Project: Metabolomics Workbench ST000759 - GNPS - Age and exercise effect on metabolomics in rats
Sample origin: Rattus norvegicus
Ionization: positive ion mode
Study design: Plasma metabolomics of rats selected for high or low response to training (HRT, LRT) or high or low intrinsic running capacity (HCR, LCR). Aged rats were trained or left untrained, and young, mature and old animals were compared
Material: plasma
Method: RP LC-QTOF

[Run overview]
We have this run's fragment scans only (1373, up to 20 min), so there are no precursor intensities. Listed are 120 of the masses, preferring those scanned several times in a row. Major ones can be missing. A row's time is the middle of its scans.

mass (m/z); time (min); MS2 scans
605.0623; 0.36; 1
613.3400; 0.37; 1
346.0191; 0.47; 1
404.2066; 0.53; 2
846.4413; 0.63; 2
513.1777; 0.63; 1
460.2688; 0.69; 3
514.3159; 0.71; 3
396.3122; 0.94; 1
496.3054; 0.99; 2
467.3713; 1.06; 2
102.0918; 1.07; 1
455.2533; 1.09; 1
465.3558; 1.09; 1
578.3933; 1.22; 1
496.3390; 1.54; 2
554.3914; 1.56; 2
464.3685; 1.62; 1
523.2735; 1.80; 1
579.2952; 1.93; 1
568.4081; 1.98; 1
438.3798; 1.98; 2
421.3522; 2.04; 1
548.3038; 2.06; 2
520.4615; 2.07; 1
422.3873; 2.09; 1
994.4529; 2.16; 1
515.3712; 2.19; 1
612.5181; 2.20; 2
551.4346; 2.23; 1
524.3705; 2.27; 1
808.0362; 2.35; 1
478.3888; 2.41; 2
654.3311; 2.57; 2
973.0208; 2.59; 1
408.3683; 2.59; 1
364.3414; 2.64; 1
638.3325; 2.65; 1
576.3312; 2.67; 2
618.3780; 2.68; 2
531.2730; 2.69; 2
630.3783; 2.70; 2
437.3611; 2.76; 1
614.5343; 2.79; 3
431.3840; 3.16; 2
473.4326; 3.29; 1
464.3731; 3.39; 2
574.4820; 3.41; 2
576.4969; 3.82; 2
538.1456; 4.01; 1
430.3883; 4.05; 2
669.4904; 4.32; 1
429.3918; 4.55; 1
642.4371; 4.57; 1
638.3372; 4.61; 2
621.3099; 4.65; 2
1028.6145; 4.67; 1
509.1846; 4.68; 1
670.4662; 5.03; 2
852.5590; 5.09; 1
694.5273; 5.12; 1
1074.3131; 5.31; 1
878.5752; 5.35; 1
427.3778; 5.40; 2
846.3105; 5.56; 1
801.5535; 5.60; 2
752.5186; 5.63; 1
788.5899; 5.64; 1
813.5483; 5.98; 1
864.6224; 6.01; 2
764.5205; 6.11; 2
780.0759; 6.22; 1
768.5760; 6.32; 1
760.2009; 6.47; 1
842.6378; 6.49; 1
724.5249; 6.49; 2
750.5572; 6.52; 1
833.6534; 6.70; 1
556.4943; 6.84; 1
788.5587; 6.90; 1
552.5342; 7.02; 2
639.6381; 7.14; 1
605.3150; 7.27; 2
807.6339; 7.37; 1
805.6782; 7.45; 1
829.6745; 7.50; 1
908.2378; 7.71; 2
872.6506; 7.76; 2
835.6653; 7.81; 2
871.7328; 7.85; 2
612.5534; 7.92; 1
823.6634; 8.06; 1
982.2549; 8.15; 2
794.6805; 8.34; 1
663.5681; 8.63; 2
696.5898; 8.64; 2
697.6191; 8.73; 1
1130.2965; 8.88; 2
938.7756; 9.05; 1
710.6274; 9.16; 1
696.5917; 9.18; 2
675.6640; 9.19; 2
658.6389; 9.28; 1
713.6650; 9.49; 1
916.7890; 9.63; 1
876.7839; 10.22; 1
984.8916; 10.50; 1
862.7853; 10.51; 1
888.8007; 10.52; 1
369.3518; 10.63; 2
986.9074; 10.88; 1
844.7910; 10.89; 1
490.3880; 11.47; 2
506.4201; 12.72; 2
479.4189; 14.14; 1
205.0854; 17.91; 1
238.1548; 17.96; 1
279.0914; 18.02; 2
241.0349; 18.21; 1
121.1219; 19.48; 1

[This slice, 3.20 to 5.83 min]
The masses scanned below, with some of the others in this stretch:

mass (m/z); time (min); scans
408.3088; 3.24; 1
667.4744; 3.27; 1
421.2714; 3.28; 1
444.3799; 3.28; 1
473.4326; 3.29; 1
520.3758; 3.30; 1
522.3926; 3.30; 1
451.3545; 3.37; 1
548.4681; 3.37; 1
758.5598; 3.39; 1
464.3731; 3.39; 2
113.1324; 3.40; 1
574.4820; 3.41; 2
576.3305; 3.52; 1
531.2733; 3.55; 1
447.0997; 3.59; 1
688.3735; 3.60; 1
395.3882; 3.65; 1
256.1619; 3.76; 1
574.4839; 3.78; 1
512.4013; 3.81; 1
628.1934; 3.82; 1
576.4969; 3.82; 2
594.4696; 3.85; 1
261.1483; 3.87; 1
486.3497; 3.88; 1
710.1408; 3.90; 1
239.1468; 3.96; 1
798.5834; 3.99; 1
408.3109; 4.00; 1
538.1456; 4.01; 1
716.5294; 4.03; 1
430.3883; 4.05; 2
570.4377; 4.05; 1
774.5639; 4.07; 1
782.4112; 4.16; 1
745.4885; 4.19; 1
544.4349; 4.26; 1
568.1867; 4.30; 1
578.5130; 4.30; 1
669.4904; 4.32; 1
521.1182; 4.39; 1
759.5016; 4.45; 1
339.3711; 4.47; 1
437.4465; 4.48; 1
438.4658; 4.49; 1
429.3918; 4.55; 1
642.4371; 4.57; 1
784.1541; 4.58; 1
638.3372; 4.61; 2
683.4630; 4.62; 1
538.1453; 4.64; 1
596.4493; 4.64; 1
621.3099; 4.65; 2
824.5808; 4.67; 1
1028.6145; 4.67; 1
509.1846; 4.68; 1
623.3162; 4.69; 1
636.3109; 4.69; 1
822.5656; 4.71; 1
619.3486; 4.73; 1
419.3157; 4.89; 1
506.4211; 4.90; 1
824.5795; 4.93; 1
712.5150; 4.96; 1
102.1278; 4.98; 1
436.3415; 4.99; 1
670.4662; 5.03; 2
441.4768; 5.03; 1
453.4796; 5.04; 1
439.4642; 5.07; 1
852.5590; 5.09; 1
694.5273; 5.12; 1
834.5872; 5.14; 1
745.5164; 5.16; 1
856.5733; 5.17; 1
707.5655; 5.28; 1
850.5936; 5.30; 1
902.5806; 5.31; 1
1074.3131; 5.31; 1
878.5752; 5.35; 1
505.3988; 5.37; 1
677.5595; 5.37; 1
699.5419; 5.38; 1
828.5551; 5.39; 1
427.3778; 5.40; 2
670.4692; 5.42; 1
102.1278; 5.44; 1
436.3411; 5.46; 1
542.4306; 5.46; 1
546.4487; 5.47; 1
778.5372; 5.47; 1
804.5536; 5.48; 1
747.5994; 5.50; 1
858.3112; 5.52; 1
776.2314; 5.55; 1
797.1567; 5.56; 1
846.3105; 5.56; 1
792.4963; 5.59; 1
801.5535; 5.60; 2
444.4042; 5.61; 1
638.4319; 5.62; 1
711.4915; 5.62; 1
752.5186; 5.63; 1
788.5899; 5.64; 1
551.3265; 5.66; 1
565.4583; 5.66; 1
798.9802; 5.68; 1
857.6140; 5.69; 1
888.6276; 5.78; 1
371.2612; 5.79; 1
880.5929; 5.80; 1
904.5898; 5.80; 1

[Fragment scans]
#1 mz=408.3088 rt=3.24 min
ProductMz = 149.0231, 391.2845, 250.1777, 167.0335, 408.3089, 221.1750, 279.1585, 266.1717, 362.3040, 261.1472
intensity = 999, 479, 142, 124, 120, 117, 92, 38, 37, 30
C24H42NO4+; most likely C24H38O4 as [M+NH4]+. No structure assigned. Estimated probability 0.87. Class: Benzene and substituted derivatives.
Peak formulas, by exact mass: m/z 149.0231 C8H5O3+; m/z 167.0335 C8H7O4+; m/z 221.1750 C11H25O4+ loss of C13H17N; m/z 279.1585 C16H23O4+ loss of C8H19N; m/z 391.2845 C24H39O4+ loss of NH3; m/z 408.3089 C24H42NO4+ (precursor)

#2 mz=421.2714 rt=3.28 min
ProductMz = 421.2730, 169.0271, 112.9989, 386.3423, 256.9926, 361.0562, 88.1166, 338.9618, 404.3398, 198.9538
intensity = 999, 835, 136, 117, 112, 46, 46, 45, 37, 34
Ranked ion formulas (unconfirmed): C21H42O6P+, score 0.10.

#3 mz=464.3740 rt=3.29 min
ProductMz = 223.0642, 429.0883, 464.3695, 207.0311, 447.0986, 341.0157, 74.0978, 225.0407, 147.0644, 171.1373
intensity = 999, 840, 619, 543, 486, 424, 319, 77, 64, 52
Likely siloxane background ion. Estimated probability 0.95.

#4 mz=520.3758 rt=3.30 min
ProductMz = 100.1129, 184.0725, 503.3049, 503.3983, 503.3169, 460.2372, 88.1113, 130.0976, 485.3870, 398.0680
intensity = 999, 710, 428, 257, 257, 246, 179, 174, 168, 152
Tentative composition C27H55NO6P+. Estimated probability 0.76. Class: Glycerophospholipids.
Peak formulas, by exact mass: m/z 88.1113 C5H14N+; m/z 100.1129 C6H14N+; m/z 184.0725 C5H15NO4P+

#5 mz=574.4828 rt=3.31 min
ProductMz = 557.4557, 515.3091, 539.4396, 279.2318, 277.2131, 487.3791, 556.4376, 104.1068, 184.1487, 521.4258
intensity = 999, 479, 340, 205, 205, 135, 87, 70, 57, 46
Neutral losses: NH3 to 557.4557. By mass alone: 104.1068 C5H14NO+.

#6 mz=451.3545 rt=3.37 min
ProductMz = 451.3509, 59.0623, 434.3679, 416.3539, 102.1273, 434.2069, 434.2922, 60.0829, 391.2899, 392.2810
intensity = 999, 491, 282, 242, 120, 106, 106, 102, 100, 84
Neutral losses: C3H9N to 392.2810. By mass alone: 102.1273 C6H16N+.

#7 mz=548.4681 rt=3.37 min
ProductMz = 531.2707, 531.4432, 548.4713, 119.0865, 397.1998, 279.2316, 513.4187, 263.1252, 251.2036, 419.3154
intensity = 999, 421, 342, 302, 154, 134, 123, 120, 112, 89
Neutral losses: NH3 to 531.4432. By mass alone: 119.0865 C9H11+.

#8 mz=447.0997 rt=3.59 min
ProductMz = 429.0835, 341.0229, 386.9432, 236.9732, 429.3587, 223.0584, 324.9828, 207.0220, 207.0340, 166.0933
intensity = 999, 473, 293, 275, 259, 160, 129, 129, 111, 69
Likely siloxane background ion. Estimated probability 0.95.

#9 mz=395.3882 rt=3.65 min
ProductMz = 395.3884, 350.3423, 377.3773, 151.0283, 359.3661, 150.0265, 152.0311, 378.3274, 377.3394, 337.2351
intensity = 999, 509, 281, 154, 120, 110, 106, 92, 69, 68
Neutral losses: H2O to 377.3773, 2 H2O to 359.3661.

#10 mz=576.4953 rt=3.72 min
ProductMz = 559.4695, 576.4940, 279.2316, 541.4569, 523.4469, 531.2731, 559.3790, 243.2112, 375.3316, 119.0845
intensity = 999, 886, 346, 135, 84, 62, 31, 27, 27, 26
Ranked ion formulas (unconfirmed): C34H67NNaO4+, score 0.11. Neutral losses: NH3 to 559.4695, H2O + NH3 to 541.4569.

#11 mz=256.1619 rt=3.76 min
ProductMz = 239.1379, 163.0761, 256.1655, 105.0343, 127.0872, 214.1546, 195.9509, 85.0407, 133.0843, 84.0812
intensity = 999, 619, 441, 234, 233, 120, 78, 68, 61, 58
By mass alone: 84.0812 C5H10N+.

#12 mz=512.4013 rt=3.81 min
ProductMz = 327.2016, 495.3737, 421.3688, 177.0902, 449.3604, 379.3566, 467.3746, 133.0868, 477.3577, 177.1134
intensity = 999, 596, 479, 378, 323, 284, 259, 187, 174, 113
Neutral losses: NH3 to 495.3737. By mass alone: 133.0868 C6H13O3+. Possible markers: 133.0868 (polyethylene glycol unit).

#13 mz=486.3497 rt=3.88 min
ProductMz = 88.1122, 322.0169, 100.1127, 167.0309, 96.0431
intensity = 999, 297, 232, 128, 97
By mass alone: 100.1127 C6H14N+, 88.1122 C5H14N+.

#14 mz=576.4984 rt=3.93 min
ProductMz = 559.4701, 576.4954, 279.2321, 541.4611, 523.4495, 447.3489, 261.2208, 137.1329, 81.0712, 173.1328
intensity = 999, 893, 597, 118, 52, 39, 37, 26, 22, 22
C36H66NO4+; most likely C36H62O4 as [M+NH4]+. No structure assigned. Estimated probability 0.98. Class: Fatty Acyls.
Peak formulas, by exact mass: m/z 279.2321 C18H31O2+; m/z 523.4495 C36H59O2+ loss of 2 H2O + NH3; m/z 541.4611 C36H61O3+ loss of H2O + NH3; m/z 559.4701 C36H63O4+ loss of NH3; m/z 576.4954 C36H66NO4+ (precursor)

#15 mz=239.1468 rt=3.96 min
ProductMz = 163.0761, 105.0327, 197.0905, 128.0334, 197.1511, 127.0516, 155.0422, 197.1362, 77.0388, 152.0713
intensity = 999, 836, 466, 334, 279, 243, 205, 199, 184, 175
Neutral losses: C2H2O to 197.1362. By mass alone: 77.0388 C6H5+.

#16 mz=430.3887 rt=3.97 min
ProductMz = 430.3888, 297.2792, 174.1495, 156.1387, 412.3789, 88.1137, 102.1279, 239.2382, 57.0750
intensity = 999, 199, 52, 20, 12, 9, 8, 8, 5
C25H52NO4+; most likely C25H51NO4 as [M+H]+. No structure assigned. Estimated probability 0.96. Class: Fatty Acyls.
Peak formulas, by exact mass: m/z 102.1279 C6H16N+; m/z 156.1387 C9H18NO+; m/z 174.1495 C9H20NO2+; m/z 239.2382 C16H31O+ loss of C9H21NO3; m/z 297.2792 C19H37O2+ loss of C6H15NO2; m/z 412.3789 C25H50NO3+ loss of H2O; m/z 430.3888 C25H52NO4+ (precursor)
Candidates for C25H51NO4 [M+H]+, with the chance of each: CCCCCCCCCCCCCCCC(=O)OC(C)CN(CC(C)O)CC(C)O (in silico): 0.17; something else: 0.83

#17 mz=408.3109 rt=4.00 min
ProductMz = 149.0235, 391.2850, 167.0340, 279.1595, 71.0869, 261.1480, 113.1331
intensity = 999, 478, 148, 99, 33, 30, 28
C24H42NO4+; most likely C24H38O4 as [M+NH4]+. No structure assigned. Estimated probability 0.87. Class: Benzene and substituted derivatives.
Peak formulas, by exact mass: m/z 149.0235 C8H5O3+; m/z 167.0340 C8H7O4+; m/z 279.1595 C16H23O4+ loss of C8H19N; m/z 391.2850 C24H39O4+ loss of NH3

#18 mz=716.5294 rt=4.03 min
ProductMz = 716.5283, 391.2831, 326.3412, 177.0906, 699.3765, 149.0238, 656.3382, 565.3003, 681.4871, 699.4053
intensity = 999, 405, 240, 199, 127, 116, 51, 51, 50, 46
Ranked ion formulas (unconfirmed): C39H74NO10+, score 0.39.

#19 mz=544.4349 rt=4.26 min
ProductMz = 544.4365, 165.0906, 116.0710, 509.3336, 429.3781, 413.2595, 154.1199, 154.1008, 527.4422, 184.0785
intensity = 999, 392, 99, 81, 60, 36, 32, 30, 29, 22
Tentative composition C34H58NO4+. Estimated probability 0.79.
Peak formulas, by exact mass: m/z 116.0710 C5H10NO2+; m/z 165.0906 C10H13O2+; m/z 544.4365 C34H58NO4+ (precursor)
Candidates for C34H57NO4 [M+H]+, with the chance of each: CC(=O)NC(C)C(=O)Oc1c(C)c(C)c2c(c1C)CCC(C)(CCCC(C)CCCC(C)CCCC(C)C)O2: 0.21; Cc1c(C)c2c(c(C)c1OC(=O)CCC(=O)CN)CCC(C)(CCCC(C)CCCC(C)CCCC(C)C)O2: 0.04; something else: 0.75

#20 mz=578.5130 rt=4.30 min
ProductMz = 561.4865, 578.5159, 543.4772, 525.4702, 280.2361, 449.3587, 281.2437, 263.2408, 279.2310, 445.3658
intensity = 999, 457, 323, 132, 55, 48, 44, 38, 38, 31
Neutral losses: NH3 to 561.4865, H2O + NH3 to 543.4772.

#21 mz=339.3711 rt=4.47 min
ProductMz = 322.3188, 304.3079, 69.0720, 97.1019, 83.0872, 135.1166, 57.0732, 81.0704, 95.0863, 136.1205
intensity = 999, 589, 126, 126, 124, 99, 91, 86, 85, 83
By mass alone: 135.1166 C10H15+, 97.1019 C7H13+, 95.0863 C7H11+, 81.0704 C6H9+.

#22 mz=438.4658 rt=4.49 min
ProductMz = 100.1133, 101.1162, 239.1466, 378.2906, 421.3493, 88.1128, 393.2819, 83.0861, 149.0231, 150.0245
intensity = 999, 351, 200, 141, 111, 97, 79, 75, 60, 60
By mass alone: 88.1128 C5H14N+, 83.0861 C6H11+.

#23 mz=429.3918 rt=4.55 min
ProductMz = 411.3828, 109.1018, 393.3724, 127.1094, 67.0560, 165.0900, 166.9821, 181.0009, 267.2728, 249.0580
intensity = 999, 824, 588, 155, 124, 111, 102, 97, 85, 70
Ranked ion formulas (unconfirmed): C26H53O4+, score 0.97. The first would be C26H52O4 as [M+H]+. Assuming C26H53O4+: peaks explained: 411.3828 C26H51O3+, 393.3724 C26H49O2+, 109.1018 C8H13+. Neutral losses: H2O to 411.3828, 2 H2O to 393.3724.

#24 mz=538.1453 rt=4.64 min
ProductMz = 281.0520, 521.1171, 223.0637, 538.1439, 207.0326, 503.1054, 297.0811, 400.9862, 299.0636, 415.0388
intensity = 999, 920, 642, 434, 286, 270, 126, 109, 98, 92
Likely siloxane background ion. Estimated probability 0.95.

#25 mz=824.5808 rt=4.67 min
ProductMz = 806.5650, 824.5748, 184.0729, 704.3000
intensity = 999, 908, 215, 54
Tentative composition C46H83NO9P+. Estimated probability 0.59.
Peak formulas, by exact mass: m/z 184.0729 C5H15NO4P+; m/z 806.5650 C46H81NO8P+ loss of H2O; m/z 824.5748 C46H83NO9P+ (precursor)

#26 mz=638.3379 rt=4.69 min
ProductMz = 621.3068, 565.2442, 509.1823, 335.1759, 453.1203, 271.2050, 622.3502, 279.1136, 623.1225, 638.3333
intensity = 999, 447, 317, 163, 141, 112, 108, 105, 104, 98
Tentative composition C33H54NO7P2+. Estimated probability 0.59.
Peak formulas, by exact mass: m/z 271.2050 C19H27O+; m/z 453.1203 C21H27O7P2+ loss of C12H27N; m/z 509.1823 C25H35O7P2+ loss of C8H19N; m/z 621.3068 C33H51O7P2+ loss of NH3; m/z 638.3333 C33H54NO7P2+ (precursor)
Candidates for C33H50O7P2 [M+NH4]+, with the chance of each: CC(C)(C)c1ccc(OP2OCC3(CO2)COP(=O)(Oc2ccc(C(C)(C)C)cc2C(C)(C)C)OC3)c(C(C)(C)C)c1: 0.39; something else: 0.61

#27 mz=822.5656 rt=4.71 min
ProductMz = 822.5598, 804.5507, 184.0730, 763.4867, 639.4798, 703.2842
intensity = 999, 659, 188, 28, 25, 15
Probably PC 38:6;O, C46H80NO9P, as [M+H]+. Estimated probability 0.83.
Peak formulas, by exact mass: m/z 184.0730 C5H15NO4P+; m/z 763.4867 C43H72O9P+ loss of C3H9N; m/z 804.5507 C46H79NO8P+ loss of H2O; m/z 822.5598 C46H81NO9P+ (precursor)

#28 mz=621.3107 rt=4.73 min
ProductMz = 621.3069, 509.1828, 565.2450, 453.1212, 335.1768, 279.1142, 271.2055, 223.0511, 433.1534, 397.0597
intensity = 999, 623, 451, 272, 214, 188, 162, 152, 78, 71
C33H51O7P2+; most likely C33H50O7P2 as [M+H]+. No structure assigned. Estimated probability 0.96. Class: Benzene and substituted derivatives.
Peak formulas, by exact mass: m/z 223.0511 C11H12O3P+; m/z 271.2055 C19H27O+; m/z 279.1142 C15H20O3P+; m/z 397.0597 C17H19O7P2+; m/z 433.1534 C19H31O7P2+ loss of C14H20; m/z 453.1212 C21H27O7P2+ loss of C12H24; m/z 509.1828 C25H35O7P2+ loss of C8H16; m/z 565.2450 C29H43O7P2+ loss of C4H8; m/z 621.3069 C33H51O7P2+ (precursor)

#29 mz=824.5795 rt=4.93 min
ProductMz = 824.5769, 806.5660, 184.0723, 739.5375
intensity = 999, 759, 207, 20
Tentative composition C46H83NO9P+. Estimated probability 0.59.
Peak formulas, by exact mass: m/z 184.0723 C5H15NO4P+; m/z 806.5660 C46H81NO8P+ loss of H2O; m/z 824.5769 C46H83NO9P+ (precursor)

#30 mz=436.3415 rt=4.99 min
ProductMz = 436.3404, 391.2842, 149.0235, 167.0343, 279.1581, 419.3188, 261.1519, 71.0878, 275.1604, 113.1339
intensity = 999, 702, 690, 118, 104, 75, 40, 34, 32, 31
C26H46NO4+; most likely C26H42O4 as [M+NH4]+. No structure assigned. Estimated probability 0.94. Class: Benzene and substituted derivatives.
Peak formulas, by exact mass: m/z 149.0235 C8H5O3+; m/z 167.0343 C8H7O4+; m/z 279.1581 C16H23O4+ loss of C10H23N; m/z 391.2842 C24H39O4+ loss of C2H7N; m/z 436.3404 C26H46NO4+ (precursor)

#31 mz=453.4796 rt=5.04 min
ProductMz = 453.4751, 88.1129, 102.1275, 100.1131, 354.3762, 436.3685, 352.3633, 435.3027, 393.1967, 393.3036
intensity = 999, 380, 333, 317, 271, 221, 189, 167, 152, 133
By mass alone: 102.1275 C6H16N+, 100.1131 C6H14N+, 88.1129 C5H14N+.

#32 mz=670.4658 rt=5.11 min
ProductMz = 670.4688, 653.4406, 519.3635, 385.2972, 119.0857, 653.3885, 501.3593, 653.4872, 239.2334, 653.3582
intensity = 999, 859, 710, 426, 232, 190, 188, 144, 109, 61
Neutral losses: NH3 to 653.4406. By mass alone: 119.0857 C9H11+.

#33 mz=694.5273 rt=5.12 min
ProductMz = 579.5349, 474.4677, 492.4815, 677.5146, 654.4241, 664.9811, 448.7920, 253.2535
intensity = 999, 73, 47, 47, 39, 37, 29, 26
Likely inorganic or metal-containing ion. Estimated probability 0.80.

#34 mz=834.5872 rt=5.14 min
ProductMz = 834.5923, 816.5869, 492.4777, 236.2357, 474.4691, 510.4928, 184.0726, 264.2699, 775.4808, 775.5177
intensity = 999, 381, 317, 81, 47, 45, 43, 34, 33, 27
A weak lead: Hex2Cer 32:1;O2, C44H83NO13, [M+H]+. Estimated probability 0.57.
Peak formulas, by exact mass: m/z 264.2699 C18H34N+; m/z 474.4691 C32H60NO+; m/z 492.4777 C32H62NO2+; m/z 775.5177 C41H75O13+ loss of C3H9N; m/z 816.5869 C44H82NO12+ loss of H2O; m/z 834.5923 C44H84NO13+ (precursor)

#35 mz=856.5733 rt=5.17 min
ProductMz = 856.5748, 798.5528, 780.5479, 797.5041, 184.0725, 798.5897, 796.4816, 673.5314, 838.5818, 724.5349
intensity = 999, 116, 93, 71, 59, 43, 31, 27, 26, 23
Elutes with scan 34, and together they fit one molecule, C44H83NO13, as [M+H]+ there and [M+Na]+ here. Without that clue: Neutral losses: C3H9N to 797.5041, C5H8O4 to 724.5349.

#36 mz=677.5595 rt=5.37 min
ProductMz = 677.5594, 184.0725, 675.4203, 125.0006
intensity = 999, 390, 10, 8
sphingomyelin; SM 32:0;O2; C37H77N2O6P; [M+H]+.
Peak formulas, by exact mass: m/z 184.0725 C5H15NO4P+; m/z 677.5594 C37H78N2O6P+ (precursor)

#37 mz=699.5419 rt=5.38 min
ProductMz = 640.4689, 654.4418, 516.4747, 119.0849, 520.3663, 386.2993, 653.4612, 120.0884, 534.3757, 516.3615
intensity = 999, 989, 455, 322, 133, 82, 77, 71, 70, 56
Appears at about the same time as scan 36, and together they fit one molecule, C37H77N2O6P, as [M+H]+ there and [M+Na]+ here. Probably SM 32:0;O2, C37H77N2O6P, as [M+Na]+. This ion alone may not settle the call. Estimated probability 0.87.
Peak formulas, by exact mass: m/z 119.0849 C9H11+; m/z 640.4689 C34H68NNaO6P+ loss of C3H9N

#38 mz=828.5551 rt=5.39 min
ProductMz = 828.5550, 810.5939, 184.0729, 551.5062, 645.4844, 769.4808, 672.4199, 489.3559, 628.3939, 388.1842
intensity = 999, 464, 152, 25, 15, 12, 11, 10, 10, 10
Tentative composition C48H79NO8P+.

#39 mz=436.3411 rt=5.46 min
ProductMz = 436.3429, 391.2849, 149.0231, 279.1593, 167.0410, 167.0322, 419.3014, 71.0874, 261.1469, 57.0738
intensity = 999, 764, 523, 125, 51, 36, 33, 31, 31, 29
C26H46NO4+; most likely C26H42O4 as [M+NH4]+. No structure assigned. Estimated probability 0.94. Class: Benzene and substituted derivatives.
Peak formulas, by exact mass: m/z 149.0231 C8H5O3+; m/z 279.1593 C16H23O4+ loss of C10H23N; m/z 391.2849 C24H39O4+ loss of C2H7N; m/z 436.3429 C26H46NO4+ (precursor)

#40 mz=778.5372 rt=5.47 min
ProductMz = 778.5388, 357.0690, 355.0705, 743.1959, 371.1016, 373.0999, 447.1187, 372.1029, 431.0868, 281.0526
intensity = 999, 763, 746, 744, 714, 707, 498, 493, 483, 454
Lipid: PC 36:6 (C44H76NO8P, [M+H]+).

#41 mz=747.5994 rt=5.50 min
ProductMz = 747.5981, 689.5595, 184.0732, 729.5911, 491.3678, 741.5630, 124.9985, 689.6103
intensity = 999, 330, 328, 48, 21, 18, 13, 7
A weak lead: SM 36:1;O3, C41H83N2O7P, [M+H]+. A better scan would help confirm this. Estimated probability 0.67.
Peak formulas, by exact mass: m/z 184.0732 C5H15NO4P+; m/z 689.5595 C38H78N2O6P+ loss of C3H6O; m/z 729.5911 C41H82N2O6P+ loss of H2O; m/z 747.5981 C41H84N2O7P+ (precursor)

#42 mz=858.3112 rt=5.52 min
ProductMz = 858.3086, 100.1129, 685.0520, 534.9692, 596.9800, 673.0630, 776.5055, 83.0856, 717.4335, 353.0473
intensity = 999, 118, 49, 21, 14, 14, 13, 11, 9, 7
By mass alone: 100.1129 C6H14N+, 83.0856 C6H11+.

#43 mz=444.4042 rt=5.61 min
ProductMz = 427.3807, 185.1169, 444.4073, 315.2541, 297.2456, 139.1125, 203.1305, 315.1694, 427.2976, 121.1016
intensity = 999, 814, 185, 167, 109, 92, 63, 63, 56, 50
Ion formula C26H54NO4+; adduct and structure open. Estimated probability 1.00. Class: Fatty Acyls.
Peak formulas, by exact mass: m/z 121.1016 C9H13+; m/z 139.1125 C9H15O+; m/z 185.1169 C10H17O3+; m/z 315.2541 C18H35O4+ loss of C8H19N; m/z 427.3807 C26H51O4+ loss of NH3; m/z 444.4073 C26H54NO4+ (precursor)

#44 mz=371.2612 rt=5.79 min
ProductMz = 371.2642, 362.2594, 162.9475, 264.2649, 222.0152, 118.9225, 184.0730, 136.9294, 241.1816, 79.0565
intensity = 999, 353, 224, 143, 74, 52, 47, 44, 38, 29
Unassigned.

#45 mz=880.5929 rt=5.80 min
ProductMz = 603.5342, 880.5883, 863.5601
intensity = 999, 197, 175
C45H87NO13P+; most likely C45H83O13P as [M+NH4]+. No structure assigned. Estimated probability 0.82. Class: Glycerophospholipids. A better scan would help confirm this.
Peak formulas, by exact mass: m/z 603.5342 C39H71O4+; m/z 863.5601 C45H84O13P+ loss of NH3; m/z 880.5883 C45H87NO13P+ (precursor)

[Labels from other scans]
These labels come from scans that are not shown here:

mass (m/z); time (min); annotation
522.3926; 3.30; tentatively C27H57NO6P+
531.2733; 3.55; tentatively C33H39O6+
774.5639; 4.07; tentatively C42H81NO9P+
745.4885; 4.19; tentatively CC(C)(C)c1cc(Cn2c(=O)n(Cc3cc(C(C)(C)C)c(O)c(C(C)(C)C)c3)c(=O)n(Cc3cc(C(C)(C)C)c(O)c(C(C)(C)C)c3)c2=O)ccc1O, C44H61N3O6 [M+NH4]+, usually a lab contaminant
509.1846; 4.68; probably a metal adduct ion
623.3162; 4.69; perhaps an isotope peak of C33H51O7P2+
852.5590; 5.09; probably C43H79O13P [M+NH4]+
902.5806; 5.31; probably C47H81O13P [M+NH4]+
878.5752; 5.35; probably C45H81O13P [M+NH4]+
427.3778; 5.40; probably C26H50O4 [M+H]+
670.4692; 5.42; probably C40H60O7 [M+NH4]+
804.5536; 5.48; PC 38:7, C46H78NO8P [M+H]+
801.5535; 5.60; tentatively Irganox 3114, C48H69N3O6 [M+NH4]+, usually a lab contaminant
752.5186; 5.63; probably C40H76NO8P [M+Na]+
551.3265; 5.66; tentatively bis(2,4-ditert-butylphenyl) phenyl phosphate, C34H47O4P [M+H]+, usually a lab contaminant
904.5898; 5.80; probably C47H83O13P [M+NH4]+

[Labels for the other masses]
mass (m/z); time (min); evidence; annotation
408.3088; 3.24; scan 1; probably C24H38O4 [M+NH4]+
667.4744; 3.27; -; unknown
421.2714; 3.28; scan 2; unknown
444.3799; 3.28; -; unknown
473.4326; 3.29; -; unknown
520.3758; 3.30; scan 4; tentatively C27H55NO6P+
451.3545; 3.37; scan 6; unknown
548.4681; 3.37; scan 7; unknown
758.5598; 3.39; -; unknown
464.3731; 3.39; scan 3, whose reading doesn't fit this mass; unknown
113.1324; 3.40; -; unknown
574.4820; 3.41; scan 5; unknown
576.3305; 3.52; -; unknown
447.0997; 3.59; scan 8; probably a siloxane background ion
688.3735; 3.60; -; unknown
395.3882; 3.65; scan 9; unknown
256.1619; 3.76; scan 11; unknown
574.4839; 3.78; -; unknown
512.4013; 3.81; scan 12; unknown
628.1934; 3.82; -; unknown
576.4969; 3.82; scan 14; probably C36H62O4 [M+NH4]+
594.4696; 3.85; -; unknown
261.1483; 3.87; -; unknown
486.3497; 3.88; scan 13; unknown
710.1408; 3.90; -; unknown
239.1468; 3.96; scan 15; unknown
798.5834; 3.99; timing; probably [2M+NH4]+ of the molecule that gives 408.3109 (C24H38O4)
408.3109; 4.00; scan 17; probably C24H38O4 [M+NH4]+
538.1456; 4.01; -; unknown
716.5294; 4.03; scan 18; unknown
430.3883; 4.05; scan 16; probably C25H51NO4 [M+H]+
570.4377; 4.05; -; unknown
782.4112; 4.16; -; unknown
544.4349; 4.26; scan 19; tentatively C34H58NO4+
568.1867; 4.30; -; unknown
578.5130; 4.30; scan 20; unknown
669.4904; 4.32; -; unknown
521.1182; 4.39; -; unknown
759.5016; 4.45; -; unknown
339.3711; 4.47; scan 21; unknown
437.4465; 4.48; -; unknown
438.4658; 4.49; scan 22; unknown
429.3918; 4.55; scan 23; unknown
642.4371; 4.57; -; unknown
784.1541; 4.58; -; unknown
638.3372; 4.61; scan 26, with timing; probably [M+NH4]+ of the molecule that gives 621.3099 (C33H50O7P2)
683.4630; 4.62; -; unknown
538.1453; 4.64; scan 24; probably a siloxane background ion
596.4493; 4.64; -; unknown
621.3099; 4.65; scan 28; probably C33H50O7P2 [M+H]+
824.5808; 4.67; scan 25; tentatively C46H83NO9P+
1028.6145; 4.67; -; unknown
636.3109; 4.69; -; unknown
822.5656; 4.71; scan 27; likely PC 38:6;O, C46H80NO9P [M+H]+
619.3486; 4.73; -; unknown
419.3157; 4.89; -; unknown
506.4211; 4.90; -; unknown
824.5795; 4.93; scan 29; tentatively C46H83NO9P+
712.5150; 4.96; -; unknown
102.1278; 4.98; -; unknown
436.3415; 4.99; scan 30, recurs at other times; probably C26H42O4 [M+NH4]+ (perhaps background, or a peak's tail)
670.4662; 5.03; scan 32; unknown
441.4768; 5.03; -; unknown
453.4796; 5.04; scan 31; unknown
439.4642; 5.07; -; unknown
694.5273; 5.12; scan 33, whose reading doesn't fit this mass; unknown
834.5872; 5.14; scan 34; tentatively Hex2Cer 32:1;O2, C44H83NO13 [M+H]+
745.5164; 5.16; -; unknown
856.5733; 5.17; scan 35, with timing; probably [M+Na]+ of the molecule that gives 834.5872 (tentatively Hex2Cer 32:1;O2)
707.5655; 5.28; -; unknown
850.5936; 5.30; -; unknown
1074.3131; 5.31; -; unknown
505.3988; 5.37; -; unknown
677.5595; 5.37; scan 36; SM 32:0;O2, C37H77N2O6P [M+H]+
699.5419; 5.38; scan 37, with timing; probably [M+Na]+ of the molecule that gives 677.5595 (SM 32:0;O2)
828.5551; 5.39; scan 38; tentatively C48H79NO8P+
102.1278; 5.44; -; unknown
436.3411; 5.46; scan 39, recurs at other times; probably C26H42O4 [M+NH4]+ (perhaps background, or a peak's tail)
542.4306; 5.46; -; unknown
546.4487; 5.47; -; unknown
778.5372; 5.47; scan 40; PC 36:6, C44H76NO8P [M+H]+
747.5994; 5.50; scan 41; tentatively SM 36:1;O3, C41H83N2O7P [M+H]+
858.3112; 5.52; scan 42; unknown
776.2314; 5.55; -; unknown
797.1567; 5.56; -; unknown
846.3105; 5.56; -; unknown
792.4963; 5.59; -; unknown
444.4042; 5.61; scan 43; C26H54NO4+
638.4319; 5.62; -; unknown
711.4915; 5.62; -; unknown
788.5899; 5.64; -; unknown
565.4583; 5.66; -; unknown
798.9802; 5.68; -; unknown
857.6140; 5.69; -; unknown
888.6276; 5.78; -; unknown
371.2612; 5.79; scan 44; unknown
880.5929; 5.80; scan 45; probably C45H83O13P [M+NH4]+

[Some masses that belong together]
- At 4.00 min, 2 masses probably come from one molecule, C24H38O4: 408.3109 [M+NH4]+ and 798.5834 [2M+NH4]+.
- At 4.65 min, 2 masses probably come from one molecule, C33H50O7P2: 621.3099 [M+H]+ and 638.3372 [M+NH4]+.
- At 5.14 min, 2 masses probably come from one molecule, tentatively Hex2Cer 32:1;O2 (C44H83NO13): 834.5872 [M+H]+ and 856.5733 [M+Na]+.
- At 5.37 min, 2 masses probably come from one molecule, SM 32:0;O2 (C37H77N2O6P): 677.5595 [M+H]+ and 699.5419 [M+Na]+.